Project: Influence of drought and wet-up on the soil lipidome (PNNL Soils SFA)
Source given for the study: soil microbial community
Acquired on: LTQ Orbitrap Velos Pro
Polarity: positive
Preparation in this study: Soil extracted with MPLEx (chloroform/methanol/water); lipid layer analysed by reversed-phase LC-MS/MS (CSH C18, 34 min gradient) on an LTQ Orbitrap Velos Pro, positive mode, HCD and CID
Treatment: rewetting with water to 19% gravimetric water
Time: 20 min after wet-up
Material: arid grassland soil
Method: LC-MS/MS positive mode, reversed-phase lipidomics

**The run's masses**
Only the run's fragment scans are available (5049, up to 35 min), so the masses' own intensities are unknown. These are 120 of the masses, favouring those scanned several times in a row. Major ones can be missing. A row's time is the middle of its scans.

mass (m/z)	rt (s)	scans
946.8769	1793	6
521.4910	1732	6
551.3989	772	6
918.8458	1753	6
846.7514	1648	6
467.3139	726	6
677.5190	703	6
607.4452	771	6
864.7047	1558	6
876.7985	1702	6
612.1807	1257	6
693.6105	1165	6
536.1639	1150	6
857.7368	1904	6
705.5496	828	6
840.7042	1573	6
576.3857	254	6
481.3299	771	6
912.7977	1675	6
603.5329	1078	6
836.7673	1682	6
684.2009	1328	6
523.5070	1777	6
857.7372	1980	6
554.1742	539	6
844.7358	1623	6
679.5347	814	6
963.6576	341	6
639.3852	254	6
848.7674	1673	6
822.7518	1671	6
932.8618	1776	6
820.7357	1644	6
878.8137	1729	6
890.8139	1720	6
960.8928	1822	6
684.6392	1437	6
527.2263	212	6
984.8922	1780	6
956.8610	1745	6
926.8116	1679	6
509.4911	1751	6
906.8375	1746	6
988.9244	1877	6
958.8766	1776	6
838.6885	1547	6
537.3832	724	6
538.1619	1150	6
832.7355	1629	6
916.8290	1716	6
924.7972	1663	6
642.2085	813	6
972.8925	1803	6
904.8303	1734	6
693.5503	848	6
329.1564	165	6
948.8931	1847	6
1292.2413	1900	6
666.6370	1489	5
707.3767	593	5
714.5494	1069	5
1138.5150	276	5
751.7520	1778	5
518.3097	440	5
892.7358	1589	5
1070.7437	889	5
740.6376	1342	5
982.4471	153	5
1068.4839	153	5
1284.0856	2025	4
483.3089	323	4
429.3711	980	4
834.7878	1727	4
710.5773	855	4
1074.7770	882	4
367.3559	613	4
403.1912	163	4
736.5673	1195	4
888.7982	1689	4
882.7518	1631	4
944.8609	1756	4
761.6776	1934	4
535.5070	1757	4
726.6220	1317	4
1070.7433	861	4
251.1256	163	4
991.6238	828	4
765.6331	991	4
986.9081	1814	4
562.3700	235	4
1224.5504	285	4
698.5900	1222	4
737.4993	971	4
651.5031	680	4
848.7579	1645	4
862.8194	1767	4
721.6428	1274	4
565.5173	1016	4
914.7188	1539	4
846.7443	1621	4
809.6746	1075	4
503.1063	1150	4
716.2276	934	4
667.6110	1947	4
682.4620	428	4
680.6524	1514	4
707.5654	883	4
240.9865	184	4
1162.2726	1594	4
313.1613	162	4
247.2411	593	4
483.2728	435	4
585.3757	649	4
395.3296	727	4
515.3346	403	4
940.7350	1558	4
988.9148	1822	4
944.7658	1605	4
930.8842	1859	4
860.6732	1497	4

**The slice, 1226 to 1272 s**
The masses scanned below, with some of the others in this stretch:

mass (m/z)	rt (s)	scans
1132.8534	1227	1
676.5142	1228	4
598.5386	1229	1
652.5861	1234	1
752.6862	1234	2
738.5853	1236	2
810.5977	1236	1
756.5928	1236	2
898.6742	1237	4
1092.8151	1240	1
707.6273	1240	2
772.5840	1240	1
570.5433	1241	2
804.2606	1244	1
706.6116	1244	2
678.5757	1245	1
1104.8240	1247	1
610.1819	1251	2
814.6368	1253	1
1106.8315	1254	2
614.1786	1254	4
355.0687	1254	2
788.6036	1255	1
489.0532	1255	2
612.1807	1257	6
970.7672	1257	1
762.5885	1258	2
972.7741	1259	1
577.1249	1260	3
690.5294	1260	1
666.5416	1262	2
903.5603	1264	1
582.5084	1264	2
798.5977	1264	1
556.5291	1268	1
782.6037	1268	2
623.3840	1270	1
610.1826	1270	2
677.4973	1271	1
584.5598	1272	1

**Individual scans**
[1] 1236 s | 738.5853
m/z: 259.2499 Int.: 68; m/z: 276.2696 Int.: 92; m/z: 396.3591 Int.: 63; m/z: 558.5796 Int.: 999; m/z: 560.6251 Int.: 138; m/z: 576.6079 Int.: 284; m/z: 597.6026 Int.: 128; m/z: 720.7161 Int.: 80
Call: Ion formula probably C43H80NO8+.

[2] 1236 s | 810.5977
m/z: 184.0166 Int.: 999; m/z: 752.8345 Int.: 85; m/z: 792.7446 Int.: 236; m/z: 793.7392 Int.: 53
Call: The ion is C46H85NO8P+.

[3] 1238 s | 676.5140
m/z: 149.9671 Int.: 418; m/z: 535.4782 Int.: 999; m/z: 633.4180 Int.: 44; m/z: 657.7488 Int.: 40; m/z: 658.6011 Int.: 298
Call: Likely inorganic or metal-containing ion. This scan alone may not settle the call. Confidence 0.78.

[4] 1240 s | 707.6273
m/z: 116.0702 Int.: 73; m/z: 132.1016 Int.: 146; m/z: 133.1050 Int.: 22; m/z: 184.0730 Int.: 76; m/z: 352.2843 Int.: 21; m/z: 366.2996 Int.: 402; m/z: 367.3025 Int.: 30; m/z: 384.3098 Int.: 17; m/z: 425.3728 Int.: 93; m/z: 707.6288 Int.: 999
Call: Formula candidates: C43H83N2O5+ 0.79. Assuming C43H83N2O5+: fragment formulas: 425.3728 C25H49N2O3+, 384.3098 C22H42NO4+, 366.2996 C22H40NO3+, 352.2843 C21H38NO3+, 132.1016 C6H14NO2+, 116.0702 C5H10NO2+.

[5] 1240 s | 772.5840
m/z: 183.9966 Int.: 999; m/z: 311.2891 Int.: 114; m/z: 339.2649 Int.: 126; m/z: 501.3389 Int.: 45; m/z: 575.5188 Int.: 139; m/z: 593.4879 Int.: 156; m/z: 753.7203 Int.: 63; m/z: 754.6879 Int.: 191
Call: Ion formula probably C43H83NO8P+. This scan alone may not settle the call.

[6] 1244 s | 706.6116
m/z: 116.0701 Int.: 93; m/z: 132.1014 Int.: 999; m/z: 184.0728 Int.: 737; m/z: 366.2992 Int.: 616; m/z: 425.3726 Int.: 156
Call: Small ions: 132.1014 C6H14NO2+, 116.0701 C5H10NO2+.

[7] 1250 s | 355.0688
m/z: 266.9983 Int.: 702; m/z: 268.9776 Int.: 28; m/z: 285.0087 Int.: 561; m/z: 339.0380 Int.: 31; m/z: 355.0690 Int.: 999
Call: Likely siloxane background ion. Confidence 0.95.

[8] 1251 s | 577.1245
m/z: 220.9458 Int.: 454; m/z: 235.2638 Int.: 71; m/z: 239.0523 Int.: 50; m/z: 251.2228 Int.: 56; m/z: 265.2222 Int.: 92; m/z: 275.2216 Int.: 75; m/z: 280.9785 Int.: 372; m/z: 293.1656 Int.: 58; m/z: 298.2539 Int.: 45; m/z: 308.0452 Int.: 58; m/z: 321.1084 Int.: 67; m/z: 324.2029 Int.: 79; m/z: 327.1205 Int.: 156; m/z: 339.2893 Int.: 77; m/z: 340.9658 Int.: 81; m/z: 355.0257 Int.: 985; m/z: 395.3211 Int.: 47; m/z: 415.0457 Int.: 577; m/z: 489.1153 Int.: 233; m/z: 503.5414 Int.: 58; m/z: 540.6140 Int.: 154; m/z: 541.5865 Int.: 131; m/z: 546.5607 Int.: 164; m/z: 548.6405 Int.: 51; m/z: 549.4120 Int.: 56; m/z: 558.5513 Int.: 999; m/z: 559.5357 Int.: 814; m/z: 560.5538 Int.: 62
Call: Likely siloxane background ion. This scan alone may not settle the call. Confidence 0.93.

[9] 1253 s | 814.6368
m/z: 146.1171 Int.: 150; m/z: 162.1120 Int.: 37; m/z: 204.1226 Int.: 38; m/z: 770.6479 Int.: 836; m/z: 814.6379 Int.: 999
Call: Losses from the precursor: CO2 to 770.6479. Small ions: 146.1171 C7H16NO2+.

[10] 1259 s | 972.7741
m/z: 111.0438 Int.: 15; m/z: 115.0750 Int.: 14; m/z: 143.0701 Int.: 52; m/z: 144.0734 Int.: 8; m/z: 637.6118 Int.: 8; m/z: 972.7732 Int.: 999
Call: Small ions: 143.0701 C7H11O3+, 115.0750 C6H11O2+, 111.0438 C6H7O2+.

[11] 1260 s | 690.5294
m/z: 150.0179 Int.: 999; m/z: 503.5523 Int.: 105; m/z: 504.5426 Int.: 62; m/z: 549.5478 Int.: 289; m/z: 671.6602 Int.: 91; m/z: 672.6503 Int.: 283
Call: Likely inorganic or metal-containing ion. This scan alone may not settle the call. Confidence 0.78.

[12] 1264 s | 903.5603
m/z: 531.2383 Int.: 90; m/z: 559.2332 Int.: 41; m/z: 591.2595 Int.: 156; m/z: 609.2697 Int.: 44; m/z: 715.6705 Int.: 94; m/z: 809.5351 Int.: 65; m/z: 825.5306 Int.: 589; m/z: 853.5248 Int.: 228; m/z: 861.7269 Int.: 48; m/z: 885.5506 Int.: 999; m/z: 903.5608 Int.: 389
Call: Likely formula C55H74N4O7 ([M+H]+, ion C55H75N4O7+). Confidence 0.90.
Peaks:
  559.2332 C34H31N4O4+
  591.2595 C35H35N4O5+
  609.2697 C35H37N4O6+
  825.5306 C53H69N4O4+ (C2H6O3 lost)
  853.5248 C54H69N4O5+
  885.5506 C55H73N4O6+ (H2O lost)
  903.5608 precursor

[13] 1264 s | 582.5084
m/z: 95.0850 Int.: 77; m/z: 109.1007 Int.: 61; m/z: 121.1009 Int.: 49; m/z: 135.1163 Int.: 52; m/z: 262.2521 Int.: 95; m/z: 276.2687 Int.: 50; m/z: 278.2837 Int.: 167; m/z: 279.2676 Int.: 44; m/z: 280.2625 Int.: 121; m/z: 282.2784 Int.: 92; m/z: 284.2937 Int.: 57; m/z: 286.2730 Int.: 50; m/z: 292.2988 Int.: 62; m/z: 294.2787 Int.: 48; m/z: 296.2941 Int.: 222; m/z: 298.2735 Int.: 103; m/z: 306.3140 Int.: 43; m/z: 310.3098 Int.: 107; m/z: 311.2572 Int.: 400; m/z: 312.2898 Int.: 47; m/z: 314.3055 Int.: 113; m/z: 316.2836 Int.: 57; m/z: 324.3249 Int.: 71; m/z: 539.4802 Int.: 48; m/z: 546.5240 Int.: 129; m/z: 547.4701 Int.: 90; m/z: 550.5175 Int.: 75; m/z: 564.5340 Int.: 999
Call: The ion is C35H68NO5+. Confidence 0.99.
Peaks:
  95.0850 C7H11+
  109.1007 C8H13+
  121.1009 C9H13+
  135.1163 C10H15+
  262.2521 C18H32N+
  276.2687 C19H34N+
  278.2837 C19H36N+
  279.2676 C19H35O+
  280.2625 C18H34NO+
  282.2784 C18H36NO+
  284.2937 C18H38NO+
  286.2730 C17H36NO2+
  292.2988 C20H38N+
  294.2787 C19H36NO+
  296.2941 C19H38NO+
  298.2735 C18H36NO2+
  306.3140 C21H40N+
  310.3098 C20H40NO+
  311.2572 C19H35O3+
  312.2898 C19H38NO2+
  314.3055 C19H40NO2+
  316.2836 C18H38NO3+
  324.3249 C21H42NO+
  547.4701 C35H63O4+ (H2O + NH3 lost)

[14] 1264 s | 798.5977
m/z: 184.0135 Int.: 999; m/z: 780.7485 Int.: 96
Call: Ion formula probably C45H85NO8P+. This scan alone may not settle the call. Confidence 0.73.

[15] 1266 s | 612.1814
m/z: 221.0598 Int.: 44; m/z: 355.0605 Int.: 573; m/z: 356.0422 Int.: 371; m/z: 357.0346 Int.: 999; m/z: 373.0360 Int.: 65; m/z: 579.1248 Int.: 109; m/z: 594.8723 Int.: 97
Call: Likely siloxane background ion. This scan alone may not settle the call. Confidence 0.93.

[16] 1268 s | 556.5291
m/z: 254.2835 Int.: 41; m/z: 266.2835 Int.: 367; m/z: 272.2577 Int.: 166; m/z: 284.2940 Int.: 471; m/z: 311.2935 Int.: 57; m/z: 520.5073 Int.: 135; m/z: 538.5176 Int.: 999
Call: Probably Cer 34:0;O3, C34H69NO4, as [M+H]+. Confidence 0.89.
Peaks:
  254.2835 C17H36N+
  266.2835 C18H36N+
  272.2577 C16H34NO2+
  284.2940 C18H38NO+
  311.2935 C20H39O2+
  520.5073 C34H66NO2+ (2 H2O lost)
  538.5176 C34H68NO3+ (H2O lost)

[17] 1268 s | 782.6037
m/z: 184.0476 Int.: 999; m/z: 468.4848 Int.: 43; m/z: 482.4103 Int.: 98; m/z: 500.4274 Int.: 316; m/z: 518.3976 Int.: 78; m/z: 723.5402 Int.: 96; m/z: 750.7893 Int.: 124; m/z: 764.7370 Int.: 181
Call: Ion formula probably C45H85NO7P+. Some main peaks are unassigned, so the spectrum may be mixed.

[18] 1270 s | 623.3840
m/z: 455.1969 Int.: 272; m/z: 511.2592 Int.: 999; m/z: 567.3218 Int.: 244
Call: Losses from the precursor: C4H8 to 567.3218. Formula candidates: C38H56O5P+ 0.29.

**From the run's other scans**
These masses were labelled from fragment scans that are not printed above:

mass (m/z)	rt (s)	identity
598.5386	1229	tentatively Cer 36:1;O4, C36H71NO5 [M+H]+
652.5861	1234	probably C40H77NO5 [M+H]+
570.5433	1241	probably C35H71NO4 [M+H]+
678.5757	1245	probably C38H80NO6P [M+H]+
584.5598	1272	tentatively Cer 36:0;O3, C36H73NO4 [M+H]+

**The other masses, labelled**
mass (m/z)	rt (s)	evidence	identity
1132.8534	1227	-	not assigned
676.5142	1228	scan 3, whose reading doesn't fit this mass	not assigned
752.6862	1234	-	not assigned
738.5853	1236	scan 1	tentatively C43H80NO8+
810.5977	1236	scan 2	probably C46H85NO8P+
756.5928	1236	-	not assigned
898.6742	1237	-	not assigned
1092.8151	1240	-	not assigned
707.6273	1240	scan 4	not assigned
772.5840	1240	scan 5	tentatively C43H83NO8P+
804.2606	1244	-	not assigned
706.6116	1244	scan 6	not assigned
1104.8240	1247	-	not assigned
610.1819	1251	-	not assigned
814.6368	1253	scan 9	not assigned
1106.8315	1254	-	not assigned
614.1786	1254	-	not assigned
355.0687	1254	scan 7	probably a siloxane background ion
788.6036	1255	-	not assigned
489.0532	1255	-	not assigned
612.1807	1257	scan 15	probably a siloxane background ion
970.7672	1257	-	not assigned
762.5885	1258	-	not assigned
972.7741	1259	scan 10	not assigned
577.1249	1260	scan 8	probably a siloxane background ion
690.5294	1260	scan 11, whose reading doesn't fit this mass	not assigned
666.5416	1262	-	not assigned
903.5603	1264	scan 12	probably C55H74N4O7 [M+H]+
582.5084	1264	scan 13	C35H68NO5+
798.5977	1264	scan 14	tentatively C45H85NO8P+
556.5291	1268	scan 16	likely Cer 34:0;O3, C34H69NO4 [M+H]+
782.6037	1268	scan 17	tentatively C45H85NO7P+ (the spectrum may be mixed)
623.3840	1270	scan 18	not assigned
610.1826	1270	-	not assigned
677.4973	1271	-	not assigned